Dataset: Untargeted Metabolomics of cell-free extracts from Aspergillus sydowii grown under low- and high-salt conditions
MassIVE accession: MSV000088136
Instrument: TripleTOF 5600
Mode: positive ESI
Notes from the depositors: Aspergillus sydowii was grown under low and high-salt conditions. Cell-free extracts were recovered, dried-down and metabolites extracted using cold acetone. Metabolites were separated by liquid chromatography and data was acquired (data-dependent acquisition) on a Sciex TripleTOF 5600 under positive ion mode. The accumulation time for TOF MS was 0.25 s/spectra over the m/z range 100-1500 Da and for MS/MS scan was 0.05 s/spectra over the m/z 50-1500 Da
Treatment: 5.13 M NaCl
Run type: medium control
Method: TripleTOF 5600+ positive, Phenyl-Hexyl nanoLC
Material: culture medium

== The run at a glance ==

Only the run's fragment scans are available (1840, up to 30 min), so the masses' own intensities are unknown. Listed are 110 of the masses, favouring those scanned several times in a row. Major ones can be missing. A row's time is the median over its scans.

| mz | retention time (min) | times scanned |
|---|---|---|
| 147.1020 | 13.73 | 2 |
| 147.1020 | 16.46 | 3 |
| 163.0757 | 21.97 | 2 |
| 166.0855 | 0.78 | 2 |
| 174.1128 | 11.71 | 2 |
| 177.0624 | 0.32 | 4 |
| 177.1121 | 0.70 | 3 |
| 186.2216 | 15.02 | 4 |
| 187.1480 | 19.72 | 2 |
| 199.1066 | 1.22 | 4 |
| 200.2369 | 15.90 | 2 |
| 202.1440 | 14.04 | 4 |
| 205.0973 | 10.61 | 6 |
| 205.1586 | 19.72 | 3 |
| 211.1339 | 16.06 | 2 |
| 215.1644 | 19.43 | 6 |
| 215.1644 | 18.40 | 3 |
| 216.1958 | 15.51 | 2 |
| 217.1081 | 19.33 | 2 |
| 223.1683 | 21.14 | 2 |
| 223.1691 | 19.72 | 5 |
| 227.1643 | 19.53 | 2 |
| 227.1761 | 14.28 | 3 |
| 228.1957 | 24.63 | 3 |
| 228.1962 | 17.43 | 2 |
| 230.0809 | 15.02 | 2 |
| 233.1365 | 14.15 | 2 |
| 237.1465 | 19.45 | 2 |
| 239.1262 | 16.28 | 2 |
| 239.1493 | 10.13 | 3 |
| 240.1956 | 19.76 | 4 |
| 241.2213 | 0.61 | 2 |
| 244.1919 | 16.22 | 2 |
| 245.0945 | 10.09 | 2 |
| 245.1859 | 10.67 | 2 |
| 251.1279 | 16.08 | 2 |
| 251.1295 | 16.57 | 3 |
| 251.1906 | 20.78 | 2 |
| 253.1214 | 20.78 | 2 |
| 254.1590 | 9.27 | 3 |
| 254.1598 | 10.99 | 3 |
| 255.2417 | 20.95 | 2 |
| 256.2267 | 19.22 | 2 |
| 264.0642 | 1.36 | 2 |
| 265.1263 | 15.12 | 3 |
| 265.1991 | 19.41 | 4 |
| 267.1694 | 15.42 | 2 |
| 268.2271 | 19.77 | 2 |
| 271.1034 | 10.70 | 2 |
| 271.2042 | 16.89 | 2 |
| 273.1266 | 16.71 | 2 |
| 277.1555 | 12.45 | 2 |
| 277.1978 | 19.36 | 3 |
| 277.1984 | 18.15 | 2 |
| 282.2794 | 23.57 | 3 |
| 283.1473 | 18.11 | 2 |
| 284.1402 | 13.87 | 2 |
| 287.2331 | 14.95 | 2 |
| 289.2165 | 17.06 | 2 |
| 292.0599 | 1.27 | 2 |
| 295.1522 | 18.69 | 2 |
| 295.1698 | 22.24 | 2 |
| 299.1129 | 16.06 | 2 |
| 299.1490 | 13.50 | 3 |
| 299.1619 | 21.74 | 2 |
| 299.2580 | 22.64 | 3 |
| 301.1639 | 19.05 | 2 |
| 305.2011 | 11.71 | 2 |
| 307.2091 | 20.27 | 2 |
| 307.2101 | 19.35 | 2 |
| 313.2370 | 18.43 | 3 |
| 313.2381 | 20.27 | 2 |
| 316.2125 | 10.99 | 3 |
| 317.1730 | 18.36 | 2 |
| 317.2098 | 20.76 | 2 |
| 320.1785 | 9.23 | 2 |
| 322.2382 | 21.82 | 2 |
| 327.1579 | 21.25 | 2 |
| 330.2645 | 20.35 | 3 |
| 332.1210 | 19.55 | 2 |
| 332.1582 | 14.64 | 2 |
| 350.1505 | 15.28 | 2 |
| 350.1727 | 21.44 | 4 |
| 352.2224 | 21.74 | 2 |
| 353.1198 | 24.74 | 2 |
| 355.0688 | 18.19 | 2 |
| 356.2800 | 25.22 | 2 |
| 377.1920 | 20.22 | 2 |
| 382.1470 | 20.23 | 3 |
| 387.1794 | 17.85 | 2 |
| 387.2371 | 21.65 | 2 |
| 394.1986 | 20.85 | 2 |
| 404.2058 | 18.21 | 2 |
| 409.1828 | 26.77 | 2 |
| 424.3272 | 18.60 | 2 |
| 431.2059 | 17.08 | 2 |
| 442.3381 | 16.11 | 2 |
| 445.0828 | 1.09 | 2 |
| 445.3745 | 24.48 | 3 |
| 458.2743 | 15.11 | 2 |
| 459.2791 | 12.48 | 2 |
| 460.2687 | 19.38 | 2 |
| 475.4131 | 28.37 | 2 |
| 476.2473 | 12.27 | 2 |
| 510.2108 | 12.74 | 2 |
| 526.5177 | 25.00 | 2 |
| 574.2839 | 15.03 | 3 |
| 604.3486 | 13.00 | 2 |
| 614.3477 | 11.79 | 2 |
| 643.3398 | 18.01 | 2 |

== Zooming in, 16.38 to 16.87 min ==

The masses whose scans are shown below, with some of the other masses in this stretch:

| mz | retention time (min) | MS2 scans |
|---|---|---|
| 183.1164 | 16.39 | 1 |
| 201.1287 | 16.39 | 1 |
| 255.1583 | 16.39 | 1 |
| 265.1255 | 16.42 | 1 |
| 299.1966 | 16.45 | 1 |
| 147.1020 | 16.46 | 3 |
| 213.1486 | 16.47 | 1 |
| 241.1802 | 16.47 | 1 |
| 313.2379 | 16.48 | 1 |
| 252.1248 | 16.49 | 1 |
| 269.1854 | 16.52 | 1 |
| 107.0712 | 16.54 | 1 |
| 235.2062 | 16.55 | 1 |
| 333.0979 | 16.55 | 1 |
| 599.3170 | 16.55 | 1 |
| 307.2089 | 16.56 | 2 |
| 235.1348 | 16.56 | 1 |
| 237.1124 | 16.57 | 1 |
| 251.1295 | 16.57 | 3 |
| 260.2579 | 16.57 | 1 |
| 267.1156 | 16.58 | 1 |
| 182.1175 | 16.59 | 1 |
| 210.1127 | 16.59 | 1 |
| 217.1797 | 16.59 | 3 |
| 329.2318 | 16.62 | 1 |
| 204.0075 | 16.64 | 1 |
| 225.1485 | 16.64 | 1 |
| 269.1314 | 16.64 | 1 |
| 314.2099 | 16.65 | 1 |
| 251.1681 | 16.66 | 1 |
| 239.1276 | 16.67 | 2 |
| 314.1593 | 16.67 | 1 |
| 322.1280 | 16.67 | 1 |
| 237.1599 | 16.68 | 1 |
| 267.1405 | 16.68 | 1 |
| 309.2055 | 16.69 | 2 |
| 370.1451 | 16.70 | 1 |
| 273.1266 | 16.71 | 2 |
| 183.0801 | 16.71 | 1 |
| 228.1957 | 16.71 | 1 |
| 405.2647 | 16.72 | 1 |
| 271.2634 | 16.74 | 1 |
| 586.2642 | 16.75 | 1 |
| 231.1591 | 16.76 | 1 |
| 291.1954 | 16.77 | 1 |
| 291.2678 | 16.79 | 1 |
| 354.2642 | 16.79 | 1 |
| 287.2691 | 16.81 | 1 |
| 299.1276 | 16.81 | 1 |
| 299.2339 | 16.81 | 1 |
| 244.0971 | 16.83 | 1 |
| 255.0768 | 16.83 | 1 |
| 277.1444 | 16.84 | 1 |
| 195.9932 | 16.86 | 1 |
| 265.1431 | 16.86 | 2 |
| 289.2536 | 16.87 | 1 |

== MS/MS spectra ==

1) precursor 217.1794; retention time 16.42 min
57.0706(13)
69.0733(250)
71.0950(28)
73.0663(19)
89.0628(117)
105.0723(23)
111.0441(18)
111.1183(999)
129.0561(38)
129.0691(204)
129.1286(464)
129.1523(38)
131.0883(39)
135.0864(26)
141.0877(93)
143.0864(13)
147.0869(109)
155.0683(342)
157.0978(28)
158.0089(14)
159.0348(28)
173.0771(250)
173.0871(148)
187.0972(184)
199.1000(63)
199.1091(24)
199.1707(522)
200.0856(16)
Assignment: C12H25O3+; most likely C12H24O3 as [M+H]+. No structure assigned.
Structure candidates for C12H24O3 [M+H]+, most likely first: CC(C)C(=O)OCC(C)(C)C(O)C(C)C, p=0.19; 3-hydroxy-2,4,4-trimethylpentyl 2-methylpropanoate, CC(C)C(=O)OCC(C)C(O)C(C)(C)C, p=0.03; Propanoic acid, 2-methyl-, 2-ethyl-3-hydroxyhexyl ester, CCCC(O)C(CC)COC(=O)C(C)C, p=0.03; none of these, p=0.75
Assigned peaks: 111.1183 C8H15+; 129.1286 C8H17O+; 199.1707 C12H23O2+

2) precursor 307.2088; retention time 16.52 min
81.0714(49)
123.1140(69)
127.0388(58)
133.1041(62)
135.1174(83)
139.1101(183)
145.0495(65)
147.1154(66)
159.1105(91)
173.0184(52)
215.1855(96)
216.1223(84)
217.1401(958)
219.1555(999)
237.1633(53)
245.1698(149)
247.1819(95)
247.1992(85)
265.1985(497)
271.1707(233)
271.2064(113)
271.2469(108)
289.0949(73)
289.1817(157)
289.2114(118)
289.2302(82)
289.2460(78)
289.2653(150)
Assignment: Losses from the precursor: C2H2O to 265.1985. By mass alone: 135.1174 C10H15+. No confident formula. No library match.

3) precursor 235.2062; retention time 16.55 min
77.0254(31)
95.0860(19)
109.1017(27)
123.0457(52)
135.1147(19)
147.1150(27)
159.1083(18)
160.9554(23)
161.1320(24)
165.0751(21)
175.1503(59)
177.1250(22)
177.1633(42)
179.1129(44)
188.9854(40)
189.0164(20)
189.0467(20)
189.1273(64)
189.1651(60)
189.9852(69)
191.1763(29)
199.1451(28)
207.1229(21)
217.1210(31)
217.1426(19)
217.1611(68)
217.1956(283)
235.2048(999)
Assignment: Ion formula C16H27O+; adduct and structure open.
Structure candidates for C16H26O [M+H]+, most likely first: CCCC1OC2CCCCC2C2=CCCCC21, p=0.21; CC1=C(CO)CC23CC1C(C)(C)C2CCC3C, p=0.05; CC(C)C1OC2CCCCC2C2=CCCCC21, p=0.05; none of these, p=0.69
Assigned peaks: 95.0860 C7H11+; 109.1017 C8H13+; 161.1320 C12H17+; 175.1503 C13H19+; 177.1633 C13H21+; 189.1651 C14H21+; 217.1956 C16H25+; 235.2048 C16H27O+ (precursor)

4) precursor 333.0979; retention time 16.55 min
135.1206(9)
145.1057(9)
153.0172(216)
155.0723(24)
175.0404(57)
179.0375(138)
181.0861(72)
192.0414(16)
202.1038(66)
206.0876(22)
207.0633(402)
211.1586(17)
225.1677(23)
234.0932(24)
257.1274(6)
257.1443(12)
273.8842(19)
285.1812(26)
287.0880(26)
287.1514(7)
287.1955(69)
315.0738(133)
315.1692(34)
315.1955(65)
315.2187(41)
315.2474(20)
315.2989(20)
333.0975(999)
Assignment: Ion formula probably C17H17O7+.

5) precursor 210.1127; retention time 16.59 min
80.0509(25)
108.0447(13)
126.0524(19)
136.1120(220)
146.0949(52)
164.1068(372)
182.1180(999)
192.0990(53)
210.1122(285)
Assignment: C11H16NO3+; most likely C11H15NO3 as [M+H]+. No structure assigned.
Assigned peaks: 136.1120 C9H14N+; 164.1068 C10H14NO+; 182.1180 C10H16NO2+; 210.1122 C11H16NO3+ (precursor)

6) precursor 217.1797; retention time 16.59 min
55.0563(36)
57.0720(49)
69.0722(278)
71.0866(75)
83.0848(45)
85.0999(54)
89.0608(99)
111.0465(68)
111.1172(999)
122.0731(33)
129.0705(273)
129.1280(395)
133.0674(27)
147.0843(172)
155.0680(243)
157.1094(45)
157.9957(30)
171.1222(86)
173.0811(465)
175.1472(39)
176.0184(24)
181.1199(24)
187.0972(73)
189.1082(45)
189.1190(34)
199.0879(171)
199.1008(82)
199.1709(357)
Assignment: C12H25O3+; most likely C12H24O3 as [M+H]+. No structure assigned.
Structure candidates for C12H24O3 [M+H]+, most likely first: CC(C)C(=O)OCC(C)(C)C(O)C(C)C, p=0.20; 3-hydroxy-2,4,4-trimethylpentyl 2-methylpropanoate, CC(C)C(=O)OCC(C)C(O)C(C)(C)C, p=0.03; Propanoic acid, 2-methyl-, 2-ethyl-3-hydroxyhexyl ester, CCCC(O)C(CC)COC(=O)C(C)C, p=0.03; none of these, p=0.74
Assigned peaks: 71.0866 C5H11+; 83.0848 C6H11+; 85.0999 C6H13+; 111.1172 C8H15+; 129.1280 C8H17O+; 199.1709 C12H23O2+

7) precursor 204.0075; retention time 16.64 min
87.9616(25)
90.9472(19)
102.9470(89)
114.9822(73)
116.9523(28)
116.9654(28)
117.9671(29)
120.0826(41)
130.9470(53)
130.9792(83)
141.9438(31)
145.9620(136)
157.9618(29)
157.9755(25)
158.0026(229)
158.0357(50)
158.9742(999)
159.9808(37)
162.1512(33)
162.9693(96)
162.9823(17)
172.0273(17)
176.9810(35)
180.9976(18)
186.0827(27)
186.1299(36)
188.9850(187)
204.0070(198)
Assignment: Likely inorganic or metal-containing ion.

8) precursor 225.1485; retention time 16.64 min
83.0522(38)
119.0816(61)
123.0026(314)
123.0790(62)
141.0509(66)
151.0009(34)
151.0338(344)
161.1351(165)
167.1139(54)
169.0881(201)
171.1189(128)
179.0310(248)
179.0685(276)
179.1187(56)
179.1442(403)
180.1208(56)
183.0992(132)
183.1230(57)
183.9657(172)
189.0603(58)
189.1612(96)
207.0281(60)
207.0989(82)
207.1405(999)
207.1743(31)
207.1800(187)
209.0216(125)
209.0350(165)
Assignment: C13H21O3+; most likely C13H20O3 as [M+H]+. No structure assigned.

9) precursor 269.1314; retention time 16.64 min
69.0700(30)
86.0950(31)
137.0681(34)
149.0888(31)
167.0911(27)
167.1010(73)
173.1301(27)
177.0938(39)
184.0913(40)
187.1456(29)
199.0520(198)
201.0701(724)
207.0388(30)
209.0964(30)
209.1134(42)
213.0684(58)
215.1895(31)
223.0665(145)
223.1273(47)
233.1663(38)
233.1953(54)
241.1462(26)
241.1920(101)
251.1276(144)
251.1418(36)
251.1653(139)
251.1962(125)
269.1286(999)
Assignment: Losses from the precursor: C5H8 to 201.0701. Formula candidates: C13H21N2O2S+, score 0.11. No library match.

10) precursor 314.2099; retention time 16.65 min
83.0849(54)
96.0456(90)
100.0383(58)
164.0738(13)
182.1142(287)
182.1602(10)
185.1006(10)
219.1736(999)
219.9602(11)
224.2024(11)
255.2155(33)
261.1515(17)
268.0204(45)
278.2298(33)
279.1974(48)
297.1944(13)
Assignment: By mass alone: 83.0849 C6H11+. Formula candidates: C20H28NO2+, score 0.38. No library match.

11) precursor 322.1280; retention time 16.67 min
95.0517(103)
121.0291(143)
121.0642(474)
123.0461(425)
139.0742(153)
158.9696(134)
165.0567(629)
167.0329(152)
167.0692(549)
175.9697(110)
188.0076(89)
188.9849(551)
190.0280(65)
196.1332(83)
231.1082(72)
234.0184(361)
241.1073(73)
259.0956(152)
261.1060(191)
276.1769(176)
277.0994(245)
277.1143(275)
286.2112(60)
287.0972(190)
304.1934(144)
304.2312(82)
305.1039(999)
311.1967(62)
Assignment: Ion formula probably C16H20NO6+.
Assigned peaks: 121.0291 C7H5O2+; 121.0642 C8H9O+; 139.0742 C8H11O2+; 167.0329 C8H7O4+; 167.0692 C9H11O3+; 241.1073 C12H17O5+; 259.0956 C15H15O4+; 305.1039 C16H17O6+

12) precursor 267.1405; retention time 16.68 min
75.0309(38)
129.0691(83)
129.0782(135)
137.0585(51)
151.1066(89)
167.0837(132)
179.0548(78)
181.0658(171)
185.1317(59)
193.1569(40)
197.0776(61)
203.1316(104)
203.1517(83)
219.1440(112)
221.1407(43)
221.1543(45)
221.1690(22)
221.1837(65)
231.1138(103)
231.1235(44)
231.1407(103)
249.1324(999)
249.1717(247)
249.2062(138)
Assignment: By mass alone: 151.1066 C5H15N2O3+. Formula candidates: C15H23O2S+, score 0.17. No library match.

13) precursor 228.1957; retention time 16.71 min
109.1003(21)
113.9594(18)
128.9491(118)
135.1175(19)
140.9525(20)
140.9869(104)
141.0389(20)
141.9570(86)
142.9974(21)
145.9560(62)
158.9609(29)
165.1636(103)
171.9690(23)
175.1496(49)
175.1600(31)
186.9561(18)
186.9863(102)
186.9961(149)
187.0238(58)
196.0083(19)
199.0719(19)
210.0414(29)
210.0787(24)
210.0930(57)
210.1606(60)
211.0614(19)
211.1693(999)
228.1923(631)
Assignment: Losses from the precursor: NH3 to 211.1693. Formula candidates: C13H26NO2+, score 0.73. Top candidate: [M+H]+ of C13H25NO2. Assuming C13H26NO2+: assigned product ions: 211.1693 C13H23O2+, 175.1496 C13H19+, 165.1636 C12H21+. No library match.

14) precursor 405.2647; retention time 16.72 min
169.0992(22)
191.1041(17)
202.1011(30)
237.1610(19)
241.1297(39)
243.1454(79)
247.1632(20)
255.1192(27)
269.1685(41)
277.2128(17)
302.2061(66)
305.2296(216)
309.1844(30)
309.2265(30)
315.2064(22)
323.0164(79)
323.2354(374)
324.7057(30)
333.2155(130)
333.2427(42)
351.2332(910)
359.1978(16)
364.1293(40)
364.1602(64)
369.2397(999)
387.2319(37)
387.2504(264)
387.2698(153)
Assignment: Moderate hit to 3a-7,12-diketo-cholanic-acid, CC(CCC(=O)O)C1CCC2C3C(=O)CC4CC(O)CCC4(C)C3CC(=O)C12C; C24H36O5 as [M+H]+. The formula is firmer than the structure. Class: Lipids and lipid-like molecules > Steroids and steroid derivatives.
Assigned peaks: 305.2296 C23H29+; 309.1844 C21H25O2+; 323.2354 C23H31O+; 351.2332 C24H31O2+; 369.2397 C24H33O3+; 387.2504 C24H35O4+

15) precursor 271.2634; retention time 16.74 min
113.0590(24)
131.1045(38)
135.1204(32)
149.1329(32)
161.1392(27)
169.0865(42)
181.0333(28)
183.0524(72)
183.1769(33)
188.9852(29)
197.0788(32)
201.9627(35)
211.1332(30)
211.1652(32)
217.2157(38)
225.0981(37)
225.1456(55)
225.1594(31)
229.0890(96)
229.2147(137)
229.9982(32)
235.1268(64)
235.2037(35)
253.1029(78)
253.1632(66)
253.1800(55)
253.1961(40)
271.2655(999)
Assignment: Ion formula probably C17H35O2+.

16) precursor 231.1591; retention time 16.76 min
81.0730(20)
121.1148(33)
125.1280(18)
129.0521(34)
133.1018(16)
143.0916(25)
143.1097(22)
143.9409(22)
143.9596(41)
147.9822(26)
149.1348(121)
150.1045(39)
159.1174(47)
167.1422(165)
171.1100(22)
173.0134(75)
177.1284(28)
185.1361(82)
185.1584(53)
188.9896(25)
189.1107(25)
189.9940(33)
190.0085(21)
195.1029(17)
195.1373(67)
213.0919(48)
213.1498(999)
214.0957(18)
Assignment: Ion formula C12H23O4+; adduct and structure open. This ion alone may not settle the call.
Assigned peaks: 159.1174 C12H15+; 167.1422 C11H19O+; 195.1373 C12H19O2+; 213.1498 C12H21O3+

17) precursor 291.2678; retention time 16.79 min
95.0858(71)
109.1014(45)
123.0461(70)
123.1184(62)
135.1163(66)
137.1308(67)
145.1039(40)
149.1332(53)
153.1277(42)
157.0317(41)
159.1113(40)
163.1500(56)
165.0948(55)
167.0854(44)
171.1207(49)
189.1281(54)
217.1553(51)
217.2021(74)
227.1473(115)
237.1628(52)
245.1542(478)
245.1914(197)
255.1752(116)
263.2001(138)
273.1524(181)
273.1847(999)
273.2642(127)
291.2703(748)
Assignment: Ion formula probably C20H35O+. A better scan would help confirm this.

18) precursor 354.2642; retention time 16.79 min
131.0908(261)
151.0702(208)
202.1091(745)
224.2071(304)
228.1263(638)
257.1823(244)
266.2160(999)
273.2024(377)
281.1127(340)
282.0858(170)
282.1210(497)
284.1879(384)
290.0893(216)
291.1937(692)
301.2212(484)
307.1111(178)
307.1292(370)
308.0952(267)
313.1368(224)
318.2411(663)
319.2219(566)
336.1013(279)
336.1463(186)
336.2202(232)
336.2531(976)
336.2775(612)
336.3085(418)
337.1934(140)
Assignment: Losses from the precursor: H2O to 336.2531, 2 H2O to 318.2411. No confident formula. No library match.

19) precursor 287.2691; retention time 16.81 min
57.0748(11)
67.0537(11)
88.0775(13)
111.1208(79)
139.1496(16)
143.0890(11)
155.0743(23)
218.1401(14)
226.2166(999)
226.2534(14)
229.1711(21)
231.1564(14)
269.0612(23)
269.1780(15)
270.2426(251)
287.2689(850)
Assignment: C16H35N2O2+; most likely C16H34N2O2 as [M+H]+. No structure assigned.
Structure candidates for C16H34N2O2 [M+H]+, most likely first: N-[2-(2-hydroxyethylamino)ethyl]dodecanamide, CCCCCCCCCCCC(=O)NCCNCCO, p=0.46; none of these, p=0.54
Assigned peaks: 226.2166 C14H28NO+; 270.2426 C16H32NO2+; 287.2689 C16H35N2O2+ (precursor)

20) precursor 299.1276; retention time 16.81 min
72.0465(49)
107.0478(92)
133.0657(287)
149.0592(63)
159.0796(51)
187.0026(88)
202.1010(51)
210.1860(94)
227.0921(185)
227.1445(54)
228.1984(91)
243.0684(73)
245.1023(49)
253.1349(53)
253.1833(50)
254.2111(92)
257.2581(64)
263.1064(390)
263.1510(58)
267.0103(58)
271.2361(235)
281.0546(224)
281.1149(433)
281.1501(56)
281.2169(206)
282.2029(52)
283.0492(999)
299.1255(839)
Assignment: Ion formula probably C18H19O4+.

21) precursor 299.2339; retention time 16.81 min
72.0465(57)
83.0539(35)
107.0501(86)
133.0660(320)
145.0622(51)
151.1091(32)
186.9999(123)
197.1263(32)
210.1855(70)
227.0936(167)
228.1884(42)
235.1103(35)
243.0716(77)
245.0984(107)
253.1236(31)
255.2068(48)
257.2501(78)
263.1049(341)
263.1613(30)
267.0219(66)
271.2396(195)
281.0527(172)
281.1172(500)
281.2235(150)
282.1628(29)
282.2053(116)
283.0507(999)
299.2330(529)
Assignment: Losses from the precursor: H2O to 281.2235, CO to 271.2396. No confident formula. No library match.

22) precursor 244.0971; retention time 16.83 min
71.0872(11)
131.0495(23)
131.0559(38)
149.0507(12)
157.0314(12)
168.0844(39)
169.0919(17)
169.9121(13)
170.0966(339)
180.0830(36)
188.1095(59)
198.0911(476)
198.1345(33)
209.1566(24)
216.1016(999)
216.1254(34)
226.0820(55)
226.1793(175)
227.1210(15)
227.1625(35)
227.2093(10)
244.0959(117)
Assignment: Losses from the precursor: CO to 216.1016, CH2O2 to 198.0911, C2H2O3 to 170.0966. Formula candidates: C14H14NO3+, score 0.95. Top candidate: [M+H]+ of C14H13NO3. Assuming C14H14NO3+: assigned ions: 216.1016 C13H14NO2+, 198.0911 C13H12NO+, 170.0966 C12H12N+. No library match.

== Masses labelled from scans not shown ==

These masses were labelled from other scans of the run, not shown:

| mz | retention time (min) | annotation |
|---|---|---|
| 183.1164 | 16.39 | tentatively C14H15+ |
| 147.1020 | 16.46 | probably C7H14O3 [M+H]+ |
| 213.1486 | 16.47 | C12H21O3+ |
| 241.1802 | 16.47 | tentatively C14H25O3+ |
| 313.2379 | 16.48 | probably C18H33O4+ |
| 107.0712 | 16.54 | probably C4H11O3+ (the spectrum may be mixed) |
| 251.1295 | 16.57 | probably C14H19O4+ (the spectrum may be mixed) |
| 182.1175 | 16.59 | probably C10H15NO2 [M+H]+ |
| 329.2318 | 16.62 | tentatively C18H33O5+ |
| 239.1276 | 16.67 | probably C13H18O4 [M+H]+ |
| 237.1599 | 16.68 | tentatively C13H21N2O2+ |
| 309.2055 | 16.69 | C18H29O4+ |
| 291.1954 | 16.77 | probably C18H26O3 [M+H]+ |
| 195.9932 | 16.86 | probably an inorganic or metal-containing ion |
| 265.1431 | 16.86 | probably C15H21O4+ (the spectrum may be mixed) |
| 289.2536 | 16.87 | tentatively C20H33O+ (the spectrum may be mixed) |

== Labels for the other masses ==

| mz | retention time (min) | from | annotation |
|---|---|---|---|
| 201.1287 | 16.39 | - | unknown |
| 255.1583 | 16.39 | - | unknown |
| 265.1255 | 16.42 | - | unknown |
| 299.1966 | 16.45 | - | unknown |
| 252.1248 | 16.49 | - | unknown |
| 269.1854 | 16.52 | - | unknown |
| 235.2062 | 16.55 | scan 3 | C16H27O+ |
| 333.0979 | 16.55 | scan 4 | tentatively C17H17O7+ |
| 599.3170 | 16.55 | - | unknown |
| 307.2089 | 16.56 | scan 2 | unknown |
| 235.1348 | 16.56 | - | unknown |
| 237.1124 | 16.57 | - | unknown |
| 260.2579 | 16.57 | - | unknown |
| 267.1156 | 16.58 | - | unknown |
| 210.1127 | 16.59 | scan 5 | probably C11H15NO3 [M+H]+ |
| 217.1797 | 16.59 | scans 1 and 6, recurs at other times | probably C12H24O3 [M+H]+ (perhaps background, or a peak's tail) |
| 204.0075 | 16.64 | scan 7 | probably an inorganic or metal-containing ion |
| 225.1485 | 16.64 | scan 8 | probably C13H20O3 [M+H]+ |
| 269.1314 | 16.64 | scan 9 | unknown |
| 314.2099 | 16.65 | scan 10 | unknown |
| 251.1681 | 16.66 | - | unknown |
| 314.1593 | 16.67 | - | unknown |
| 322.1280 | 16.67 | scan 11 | tentatively C16H20NO6+ |
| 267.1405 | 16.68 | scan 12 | unknown |
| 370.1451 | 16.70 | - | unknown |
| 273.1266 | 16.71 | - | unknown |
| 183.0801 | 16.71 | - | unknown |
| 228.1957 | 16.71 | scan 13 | unknown |
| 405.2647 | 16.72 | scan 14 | tentatively 3a-7,12-diketo-cholanic-acid or an isomer, C24H36O5 [M+H]+ |
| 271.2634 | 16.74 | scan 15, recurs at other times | tentatively C17H35O2+ (perhaps background, or a peak's tail) |
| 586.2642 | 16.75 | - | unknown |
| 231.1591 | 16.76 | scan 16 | probably C12H23O4+ |
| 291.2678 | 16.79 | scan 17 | tentatively C20H35O+ |
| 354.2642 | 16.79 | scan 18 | unknown |
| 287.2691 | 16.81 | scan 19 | probably C16H34N2O2 [M+H]+ |
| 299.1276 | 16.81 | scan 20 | tentatively C18H19O4+ |
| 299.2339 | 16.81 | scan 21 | unknown |
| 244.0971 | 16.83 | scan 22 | unknown |
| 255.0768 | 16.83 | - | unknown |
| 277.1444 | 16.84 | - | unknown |